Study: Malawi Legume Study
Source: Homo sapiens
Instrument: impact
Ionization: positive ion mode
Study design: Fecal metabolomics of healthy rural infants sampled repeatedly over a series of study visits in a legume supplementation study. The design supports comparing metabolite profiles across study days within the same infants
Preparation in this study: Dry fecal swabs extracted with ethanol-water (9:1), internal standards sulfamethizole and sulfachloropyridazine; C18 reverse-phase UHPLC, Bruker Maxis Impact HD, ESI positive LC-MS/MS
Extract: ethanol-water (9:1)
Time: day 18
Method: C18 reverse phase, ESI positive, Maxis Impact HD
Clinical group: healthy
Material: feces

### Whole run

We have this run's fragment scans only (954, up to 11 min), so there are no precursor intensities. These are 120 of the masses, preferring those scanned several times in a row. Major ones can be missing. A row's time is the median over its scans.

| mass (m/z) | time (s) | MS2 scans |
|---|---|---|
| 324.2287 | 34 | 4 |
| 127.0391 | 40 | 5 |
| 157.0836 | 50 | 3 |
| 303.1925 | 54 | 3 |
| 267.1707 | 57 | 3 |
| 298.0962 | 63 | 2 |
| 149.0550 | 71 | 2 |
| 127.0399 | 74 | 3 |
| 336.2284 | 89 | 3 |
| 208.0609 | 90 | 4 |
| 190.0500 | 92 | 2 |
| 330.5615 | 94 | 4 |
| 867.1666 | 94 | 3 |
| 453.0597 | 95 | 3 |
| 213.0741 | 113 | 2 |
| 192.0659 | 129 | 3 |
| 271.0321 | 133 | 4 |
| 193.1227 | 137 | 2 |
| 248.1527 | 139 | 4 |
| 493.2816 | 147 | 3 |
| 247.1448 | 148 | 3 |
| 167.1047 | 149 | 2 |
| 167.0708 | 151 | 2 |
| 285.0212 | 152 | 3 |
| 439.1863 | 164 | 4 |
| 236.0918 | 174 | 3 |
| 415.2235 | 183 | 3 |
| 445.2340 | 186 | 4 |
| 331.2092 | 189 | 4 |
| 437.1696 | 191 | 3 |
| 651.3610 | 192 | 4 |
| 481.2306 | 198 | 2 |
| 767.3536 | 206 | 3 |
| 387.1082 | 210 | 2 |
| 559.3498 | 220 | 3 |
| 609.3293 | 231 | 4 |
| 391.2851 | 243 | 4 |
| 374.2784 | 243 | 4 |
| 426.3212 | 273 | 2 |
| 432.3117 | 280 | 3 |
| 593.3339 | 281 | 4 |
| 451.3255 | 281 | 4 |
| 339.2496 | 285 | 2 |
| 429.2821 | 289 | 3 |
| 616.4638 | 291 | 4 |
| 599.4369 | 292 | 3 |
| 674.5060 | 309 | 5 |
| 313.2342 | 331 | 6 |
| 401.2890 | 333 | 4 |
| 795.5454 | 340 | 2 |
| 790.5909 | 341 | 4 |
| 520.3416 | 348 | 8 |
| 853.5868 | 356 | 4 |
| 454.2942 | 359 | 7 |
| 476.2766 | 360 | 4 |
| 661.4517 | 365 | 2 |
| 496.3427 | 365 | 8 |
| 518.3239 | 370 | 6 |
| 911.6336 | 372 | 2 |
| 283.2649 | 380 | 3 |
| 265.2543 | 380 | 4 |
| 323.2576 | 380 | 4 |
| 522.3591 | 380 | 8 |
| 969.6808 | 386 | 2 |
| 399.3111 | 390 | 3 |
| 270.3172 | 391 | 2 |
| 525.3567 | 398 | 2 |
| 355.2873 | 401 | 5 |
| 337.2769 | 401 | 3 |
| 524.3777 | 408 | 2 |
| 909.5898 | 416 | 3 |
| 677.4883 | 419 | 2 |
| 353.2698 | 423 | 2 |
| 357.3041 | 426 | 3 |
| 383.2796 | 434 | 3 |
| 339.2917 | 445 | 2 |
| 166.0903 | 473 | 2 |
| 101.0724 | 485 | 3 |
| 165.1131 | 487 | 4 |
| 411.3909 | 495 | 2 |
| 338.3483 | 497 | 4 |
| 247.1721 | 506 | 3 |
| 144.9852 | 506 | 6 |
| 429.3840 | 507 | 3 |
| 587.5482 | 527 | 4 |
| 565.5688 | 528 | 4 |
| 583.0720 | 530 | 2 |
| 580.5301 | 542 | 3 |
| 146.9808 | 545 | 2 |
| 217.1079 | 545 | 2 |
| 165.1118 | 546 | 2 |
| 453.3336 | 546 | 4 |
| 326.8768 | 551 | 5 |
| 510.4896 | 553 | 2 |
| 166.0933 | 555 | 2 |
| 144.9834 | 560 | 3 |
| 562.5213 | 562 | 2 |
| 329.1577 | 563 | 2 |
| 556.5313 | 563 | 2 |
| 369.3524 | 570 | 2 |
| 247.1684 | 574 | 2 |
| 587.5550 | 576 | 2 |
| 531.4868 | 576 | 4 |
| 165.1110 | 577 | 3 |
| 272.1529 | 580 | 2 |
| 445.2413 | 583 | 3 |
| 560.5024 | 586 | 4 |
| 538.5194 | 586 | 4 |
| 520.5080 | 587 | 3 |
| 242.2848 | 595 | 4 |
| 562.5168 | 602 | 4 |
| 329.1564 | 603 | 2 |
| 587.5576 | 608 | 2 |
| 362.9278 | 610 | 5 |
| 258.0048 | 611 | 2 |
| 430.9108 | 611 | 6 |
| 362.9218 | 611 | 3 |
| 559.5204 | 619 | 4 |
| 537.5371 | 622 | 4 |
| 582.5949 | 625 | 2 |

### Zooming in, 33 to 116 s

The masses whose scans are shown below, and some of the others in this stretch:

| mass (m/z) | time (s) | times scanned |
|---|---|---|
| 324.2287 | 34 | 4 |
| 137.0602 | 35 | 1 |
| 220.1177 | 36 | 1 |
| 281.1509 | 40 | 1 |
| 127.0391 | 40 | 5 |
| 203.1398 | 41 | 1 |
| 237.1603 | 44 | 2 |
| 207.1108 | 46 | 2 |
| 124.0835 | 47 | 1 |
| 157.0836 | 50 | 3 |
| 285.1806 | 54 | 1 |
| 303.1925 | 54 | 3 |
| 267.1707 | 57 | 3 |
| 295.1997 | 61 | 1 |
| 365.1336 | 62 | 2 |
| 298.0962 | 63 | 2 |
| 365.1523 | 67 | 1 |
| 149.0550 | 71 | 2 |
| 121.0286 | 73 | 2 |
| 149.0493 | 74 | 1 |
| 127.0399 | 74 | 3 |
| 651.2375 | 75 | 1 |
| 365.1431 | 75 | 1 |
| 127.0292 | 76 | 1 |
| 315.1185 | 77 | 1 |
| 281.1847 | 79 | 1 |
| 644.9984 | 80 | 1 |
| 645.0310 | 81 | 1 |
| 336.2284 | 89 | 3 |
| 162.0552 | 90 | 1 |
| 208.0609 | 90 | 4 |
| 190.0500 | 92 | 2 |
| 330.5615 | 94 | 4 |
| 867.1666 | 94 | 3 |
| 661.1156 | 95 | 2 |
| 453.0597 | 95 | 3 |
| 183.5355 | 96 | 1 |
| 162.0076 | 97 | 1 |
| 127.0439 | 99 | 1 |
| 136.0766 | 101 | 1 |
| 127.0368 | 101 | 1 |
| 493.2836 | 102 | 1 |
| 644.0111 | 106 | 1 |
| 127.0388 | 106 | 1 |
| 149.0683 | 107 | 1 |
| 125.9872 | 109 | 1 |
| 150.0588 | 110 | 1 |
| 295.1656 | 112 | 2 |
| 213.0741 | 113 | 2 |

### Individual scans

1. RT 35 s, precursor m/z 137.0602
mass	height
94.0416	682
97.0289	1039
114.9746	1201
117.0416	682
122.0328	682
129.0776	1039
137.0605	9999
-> Tentative composition C8H9O2+.

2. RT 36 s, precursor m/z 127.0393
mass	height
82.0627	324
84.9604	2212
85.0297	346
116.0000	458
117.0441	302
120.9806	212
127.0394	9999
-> Neutral losses: C2H2O to 85.0297. Fragments with one fitting formula: 85.0297 C4H5O2+. No confident formula. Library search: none.

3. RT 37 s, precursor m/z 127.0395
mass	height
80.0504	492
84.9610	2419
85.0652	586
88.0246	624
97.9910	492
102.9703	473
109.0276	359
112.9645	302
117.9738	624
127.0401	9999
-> Tentative composition C6H7O3+. This spectrum alone may not be enough to confirm it.

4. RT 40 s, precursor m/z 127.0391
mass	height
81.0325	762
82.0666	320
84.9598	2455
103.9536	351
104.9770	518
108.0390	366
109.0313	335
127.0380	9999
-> The ion is C6H7O3+.

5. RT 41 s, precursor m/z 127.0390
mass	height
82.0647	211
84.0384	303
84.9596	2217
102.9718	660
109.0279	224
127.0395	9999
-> Tentative composition C6H7O3+.

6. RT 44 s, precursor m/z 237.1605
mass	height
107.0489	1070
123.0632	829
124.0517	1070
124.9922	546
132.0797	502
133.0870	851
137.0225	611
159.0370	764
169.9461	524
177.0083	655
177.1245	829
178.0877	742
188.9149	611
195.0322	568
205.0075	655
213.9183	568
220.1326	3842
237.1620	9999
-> Tentative composition C13H21N2O2+.

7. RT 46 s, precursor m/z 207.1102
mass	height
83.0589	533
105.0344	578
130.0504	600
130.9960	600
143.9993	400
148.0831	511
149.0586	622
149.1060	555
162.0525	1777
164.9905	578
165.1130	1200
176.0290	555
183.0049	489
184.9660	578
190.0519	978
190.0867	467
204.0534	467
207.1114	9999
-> The ion is C9H16N2NaO2+. Another ion of the same compound would help confirm this.

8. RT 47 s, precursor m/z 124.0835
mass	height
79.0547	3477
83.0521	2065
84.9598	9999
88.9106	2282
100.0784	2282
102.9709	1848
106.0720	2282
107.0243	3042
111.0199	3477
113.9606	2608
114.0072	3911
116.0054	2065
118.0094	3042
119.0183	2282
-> Neutral losses: H2O to 106.0720. No confident formula. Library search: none.

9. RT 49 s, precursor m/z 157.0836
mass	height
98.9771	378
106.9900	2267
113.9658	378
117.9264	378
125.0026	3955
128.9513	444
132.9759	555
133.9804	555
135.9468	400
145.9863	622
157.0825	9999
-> Tentative composition C6H14NaO3+. This spectrum alone may not be enough to confirm it.

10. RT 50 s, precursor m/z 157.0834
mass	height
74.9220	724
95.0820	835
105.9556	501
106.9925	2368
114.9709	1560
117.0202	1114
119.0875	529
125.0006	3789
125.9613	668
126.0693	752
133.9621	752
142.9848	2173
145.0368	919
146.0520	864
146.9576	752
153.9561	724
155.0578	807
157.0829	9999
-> Tentative composition C6H14NaO3+. This spectrum alone may not be enough to confirm it. Much of the strong signal is not assigned to this ion.

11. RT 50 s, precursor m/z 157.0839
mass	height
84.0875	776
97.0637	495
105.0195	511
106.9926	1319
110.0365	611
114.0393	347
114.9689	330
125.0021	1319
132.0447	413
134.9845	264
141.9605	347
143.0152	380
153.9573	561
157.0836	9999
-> Tentative composition C6H14NaO3+. This spectrum alone may not be enough to confirm it.

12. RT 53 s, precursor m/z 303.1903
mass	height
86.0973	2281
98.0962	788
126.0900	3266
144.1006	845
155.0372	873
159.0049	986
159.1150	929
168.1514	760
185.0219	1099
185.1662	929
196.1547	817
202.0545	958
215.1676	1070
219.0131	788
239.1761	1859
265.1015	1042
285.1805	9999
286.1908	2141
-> Tentative composition C14H27N2O5+.
Annotated peaks:
285.1805 = C14H25N2O4+ (H2O lost)
239.1761 = C13H23N2O2+ (CH2O2 + H2O lost)
185.1662 = C10H21N2O+
98.0962 = C6H12N+
86.0973 = C5H12N+

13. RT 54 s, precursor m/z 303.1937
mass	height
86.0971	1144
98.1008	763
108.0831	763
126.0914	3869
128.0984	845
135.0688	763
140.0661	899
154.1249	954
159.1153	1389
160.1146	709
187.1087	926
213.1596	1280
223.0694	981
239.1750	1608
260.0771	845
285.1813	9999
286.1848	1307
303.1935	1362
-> Tentative composition C14H27N2O5+. A better scan would help confirm this.
Annotated peaks:
303.1935 = C14H27N2O5+ precursor
285.1813 = C14H25N2O4+ (H2O lost)
239.1750 = C13H23N2O2+ (CH2O2 + H2O lost)
213.1596 = C11H21N2O2+ (C3H6O3 lost)
187.1087 = C8H15N2O3+
126.0914 = C7H12NO+
86.0971 = C5H12N+

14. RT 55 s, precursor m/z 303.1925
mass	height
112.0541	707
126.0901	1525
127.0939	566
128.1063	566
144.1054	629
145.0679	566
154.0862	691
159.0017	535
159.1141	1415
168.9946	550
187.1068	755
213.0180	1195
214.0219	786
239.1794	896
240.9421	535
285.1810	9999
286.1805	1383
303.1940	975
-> Likely formula C14H26N2O5 ([M+H]+, ion C14H27N2O5+). A better scan would help confirm this.
Annotated peaks:
303.1940 = C14H27N2O5+ precursor
285.1810 = C14H25N2O4+ (H2O lost)
187.1068 = C8H15N2O3+
159.1141 = C7H15N2O2+
154.0862 = C8H12NO2+
128.1063 = C7H14NO+
126.0901 = C7H12NO+

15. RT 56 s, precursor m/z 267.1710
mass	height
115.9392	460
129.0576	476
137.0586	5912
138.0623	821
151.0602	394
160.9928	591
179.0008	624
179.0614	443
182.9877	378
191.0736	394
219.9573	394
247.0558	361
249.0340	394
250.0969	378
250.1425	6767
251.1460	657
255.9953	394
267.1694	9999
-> Likely formula C14H22N2O3 ([M+H]+, ion C14H23N2O3+).
Annotated peaks:
267.1694 = C14H23N2O3+ precursor
250.1425 = C14H20NO3+ (NH3 lost)
137.0586 = C8H9O2+
Possible structures for C14H22N2O3 [M+H]+ (probability):
COc1cc(CCC(=O)NCCCCN)ccc1O (0.18)
none of these (0.82)

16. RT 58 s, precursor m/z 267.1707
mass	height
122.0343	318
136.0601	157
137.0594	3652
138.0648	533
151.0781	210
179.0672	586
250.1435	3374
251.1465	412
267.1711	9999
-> Likely formula C14H22N2O3 ([M+H]+, ion C14H23N2O3+). A better scan would help confirm this.
Annotated peaks:
267.1711 = C14H23N2O3+ precursor
250.1435 = C14H20NO3+ (NH3 lost)
137.0594 = C8H9O2+
Possible structures for C14H22N2O3 [M+H]+ (probability):
COc1cc(CCC(=O)NCCCCN)ccc1O (0.12)
N-(5-aminopentyl)-3-(3,4-dihydroxyphenyl)propanamide, NCCCCCNC(=O)CCc1ccc(O)c(O)c1 (0.03)
none of these (0.85)

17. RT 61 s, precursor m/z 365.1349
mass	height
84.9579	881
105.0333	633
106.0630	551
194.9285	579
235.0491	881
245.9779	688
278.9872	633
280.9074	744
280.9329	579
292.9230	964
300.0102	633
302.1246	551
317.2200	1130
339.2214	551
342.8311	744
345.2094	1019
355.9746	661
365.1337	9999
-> The ion is C20H22NaO5+. Another ion of the same compound would help confirm this.

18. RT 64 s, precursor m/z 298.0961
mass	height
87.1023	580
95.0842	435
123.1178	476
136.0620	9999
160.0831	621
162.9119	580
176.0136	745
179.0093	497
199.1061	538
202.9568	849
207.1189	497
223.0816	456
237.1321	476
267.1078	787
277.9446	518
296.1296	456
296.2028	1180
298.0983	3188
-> [M+H]+ of C11H15N5O3S, probably 5'-methylthioadenosine, CSCC1OC(n2cnc3c(N)ncnc32)C(O)C1O. A better scan would help confirm this.
Annotated peaks:
298.0983 = C11H16N5O3S+ precursor
223.0816 = C9H11N4O3+ (C2H5NS lost)
176.0136 = C4H6N3O3S+
136.0620 = C5H6N5+ protonated adenine
Possible structures for C11H15N5O3S [M+H]+ (probability):
5'-methylthioadenosine, CSCC1OC(n2cnc3c(N)ncnc32)C(O)C1O (0.74)
none of these (0.26)

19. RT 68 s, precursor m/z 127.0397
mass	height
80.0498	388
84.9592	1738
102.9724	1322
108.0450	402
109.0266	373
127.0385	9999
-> Tentative composition C6H7O3+. A better scan would help confirm this.

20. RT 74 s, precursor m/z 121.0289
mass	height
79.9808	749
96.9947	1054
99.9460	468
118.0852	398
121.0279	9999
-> Tentative composition C7H5O2+. Another ion of the same compound would help confirm this.

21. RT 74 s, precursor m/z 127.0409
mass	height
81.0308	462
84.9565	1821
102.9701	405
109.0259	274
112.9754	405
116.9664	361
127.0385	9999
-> Likely inorganic or metal-containing ion. A better scan would help confirm this.

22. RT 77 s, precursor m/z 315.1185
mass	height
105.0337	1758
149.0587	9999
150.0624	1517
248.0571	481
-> Formula candidates: C13H19N2O7+, score 0.17. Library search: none.

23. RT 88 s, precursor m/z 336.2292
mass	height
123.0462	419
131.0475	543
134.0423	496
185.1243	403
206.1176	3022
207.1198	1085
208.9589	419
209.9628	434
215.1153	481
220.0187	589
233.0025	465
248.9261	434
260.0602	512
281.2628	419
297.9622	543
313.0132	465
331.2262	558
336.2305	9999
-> The ion is C18H30N3O3+. A better scan would help confirm this.

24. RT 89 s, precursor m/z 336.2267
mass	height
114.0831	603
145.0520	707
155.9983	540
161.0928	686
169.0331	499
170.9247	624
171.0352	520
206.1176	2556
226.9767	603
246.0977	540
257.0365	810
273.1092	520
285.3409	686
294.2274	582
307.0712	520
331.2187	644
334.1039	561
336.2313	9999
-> Tentative composition C18H30N3O3+. A better scan would help confirm this.

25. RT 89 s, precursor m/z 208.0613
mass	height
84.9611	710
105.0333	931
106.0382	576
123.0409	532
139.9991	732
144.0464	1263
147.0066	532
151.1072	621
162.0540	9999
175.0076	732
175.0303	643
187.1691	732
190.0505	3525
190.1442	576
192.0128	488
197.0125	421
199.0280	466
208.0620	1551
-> Likely formula C10H9NO4 ([M+H]+, ion C10H10NO4+). A better scan would help confirm this.
Annotated peaks:
208.0620 = C10H10NO4+ precursor
190.0505 = C10H8NO3+ (H2O lost)
162.0540 = C9H8NO2+ (CH2O2 lost)
105.0333 = C7H5O+

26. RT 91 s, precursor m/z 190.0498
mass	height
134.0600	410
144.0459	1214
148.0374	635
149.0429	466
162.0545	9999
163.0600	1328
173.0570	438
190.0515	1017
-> Appears at about the same time as scan 25, and the two masses fit one molecule, C10H9NO4, as [M+H]+ there and [M+H-H2O]+ here. From this scan alone: [M+H]+ of C10H7NO3; best candidate, uncertain: Kynurenic acid, O=C(O)c1cc(=O)c2ccccc2[nH]1. A better scan would help confirm this.
Annotated peaks:
190.0515 = C10H8NO3+ precursor
162.0545 = C9H8NO2+ (CO lost)
134.0600 = C8H8NO+ (C2O2 lost)
Possible structures for C10H7NO3 [M+H]+ (probability):
Kynurenic acid, O=C(O)c1cc(=O)c2ccccc2[nH]1 (0.51)
8-hydroxy-2-quinolinecarboxylic acid, O=C(O)c1ccc2cccc(O)c2n1 (0.05)
none of these (0.44)

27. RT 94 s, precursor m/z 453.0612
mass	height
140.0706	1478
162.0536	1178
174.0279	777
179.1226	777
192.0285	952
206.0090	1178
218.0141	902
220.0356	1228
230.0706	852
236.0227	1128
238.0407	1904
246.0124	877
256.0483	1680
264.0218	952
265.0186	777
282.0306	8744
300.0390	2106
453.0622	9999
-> Formula candidates: C18H17N2O10S+, score 0.11; C15H21N2O10S2+, score 0.09. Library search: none.

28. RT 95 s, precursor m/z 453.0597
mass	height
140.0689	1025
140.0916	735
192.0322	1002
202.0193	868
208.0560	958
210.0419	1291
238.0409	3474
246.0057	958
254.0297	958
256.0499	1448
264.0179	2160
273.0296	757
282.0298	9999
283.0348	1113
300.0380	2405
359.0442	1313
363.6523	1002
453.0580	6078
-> Formula candidates: C18H17N2O10S+, score 0.32. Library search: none.

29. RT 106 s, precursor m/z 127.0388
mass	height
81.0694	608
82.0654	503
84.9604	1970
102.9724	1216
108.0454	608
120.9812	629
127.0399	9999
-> Tentative composition C6H7O3+. A better scan would help confirm this.

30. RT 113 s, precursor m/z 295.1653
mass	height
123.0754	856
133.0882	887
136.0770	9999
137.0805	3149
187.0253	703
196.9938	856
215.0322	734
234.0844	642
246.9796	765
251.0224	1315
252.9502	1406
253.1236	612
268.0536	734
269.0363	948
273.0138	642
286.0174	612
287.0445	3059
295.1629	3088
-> Likely formula C15H22N2O4 ([M+H]+, ion C15H23N2O4+).
Annotated peaks:
295.1629 = C15H23N2O4+ precursor
136.0770 = C8H10NO+
123.0754 = C3H11N2O3+

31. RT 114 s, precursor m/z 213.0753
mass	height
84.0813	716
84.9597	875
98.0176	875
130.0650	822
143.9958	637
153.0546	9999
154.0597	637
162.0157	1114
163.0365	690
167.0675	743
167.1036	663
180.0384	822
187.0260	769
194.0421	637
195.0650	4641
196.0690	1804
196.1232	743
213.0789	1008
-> Likely formula C10H12O5 ([M+H]+, ion C10H13O5+).
Annotated peaks:
195.0650 = C10H11O4+ (H2O lost)
153.0546 = C8H9O3+ (C2H4O2 lost)

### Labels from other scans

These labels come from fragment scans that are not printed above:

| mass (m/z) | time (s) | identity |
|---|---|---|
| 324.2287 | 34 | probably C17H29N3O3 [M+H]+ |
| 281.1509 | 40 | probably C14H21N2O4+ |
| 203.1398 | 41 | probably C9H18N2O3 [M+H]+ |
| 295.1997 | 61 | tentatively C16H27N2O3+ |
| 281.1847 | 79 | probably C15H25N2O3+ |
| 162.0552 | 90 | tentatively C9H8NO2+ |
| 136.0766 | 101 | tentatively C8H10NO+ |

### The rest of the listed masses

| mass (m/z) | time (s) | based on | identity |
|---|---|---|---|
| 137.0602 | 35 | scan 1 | tentatively C8H9O2+ |
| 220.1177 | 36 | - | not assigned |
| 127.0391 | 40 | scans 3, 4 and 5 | tentatively C6H7O3+ |
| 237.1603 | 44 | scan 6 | tentatively C13H21N2O2+ |
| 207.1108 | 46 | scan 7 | probably C9H16N2NaO2+ |
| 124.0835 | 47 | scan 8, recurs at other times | not assigned (perhaps background, or a peak's tail) |
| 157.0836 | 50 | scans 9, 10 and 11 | tentatively C6H14NaO3+ |
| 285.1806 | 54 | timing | probably [M+H-H2O]+ of the molecule that gives 303.1925 (C14H26N2O5) |
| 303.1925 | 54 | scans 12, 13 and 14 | probably C14H26N2O5 [M+H]+ |
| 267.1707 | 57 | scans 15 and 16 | probably C14H22N2O3 [M+H]+ |
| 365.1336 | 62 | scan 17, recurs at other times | probably C20H22NaO5+ (perhaps background, or a peak's tail) |
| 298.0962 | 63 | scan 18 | likely 5'-methylthioadenosine, C11H15N5O3S [M+H]+ |
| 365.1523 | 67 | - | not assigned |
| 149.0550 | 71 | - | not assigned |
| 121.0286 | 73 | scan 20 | tentatively C7H5O2+ |
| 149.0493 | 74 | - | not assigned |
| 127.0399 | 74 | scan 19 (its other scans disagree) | tentatively C6H7O3+ |
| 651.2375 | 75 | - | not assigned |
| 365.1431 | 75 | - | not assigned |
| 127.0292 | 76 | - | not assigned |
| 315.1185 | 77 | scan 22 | not assigned |
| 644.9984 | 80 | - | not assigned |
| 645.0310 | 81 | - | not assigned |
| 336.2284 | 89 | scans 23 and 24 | probably C18H30N3O3+ |
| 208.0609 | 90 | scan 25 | probably C10H9NO4 [M+H]+ |
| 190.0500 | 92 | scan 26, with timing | tentatively Kynurenic acid, C10H7NO3 [M+H]+, though it may just be [M+H-H2O]+ of the molecule that gives 208.0609 (C10H9NO4) |
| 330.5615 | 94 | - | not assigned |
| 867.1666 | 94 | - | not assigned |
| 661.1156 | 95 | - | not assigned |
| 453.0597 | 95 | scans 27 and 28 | not assigned |
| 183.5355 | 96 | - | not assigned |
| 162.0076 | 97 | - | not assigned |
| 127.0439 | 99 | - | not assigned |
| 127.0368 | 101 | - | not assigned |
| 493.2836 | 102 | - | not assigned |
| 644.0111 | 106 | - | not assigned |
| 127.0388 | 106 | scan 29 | tentatively C6H7O3+ |
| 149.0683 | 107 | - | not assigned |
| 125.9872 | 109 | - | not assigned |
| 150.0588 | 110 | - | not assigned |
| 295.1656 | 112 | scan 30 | probably C15H22N2O4 [M+H]+ |
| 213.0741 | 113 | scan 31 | probably C10H12O5 [M+H]+ |

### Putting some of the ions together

- At 54 s, 2 masses probably come from one molecule, C14H26N2O5: 303.1925 [M+H]+ and 285.1806 [M+H-H2O]+.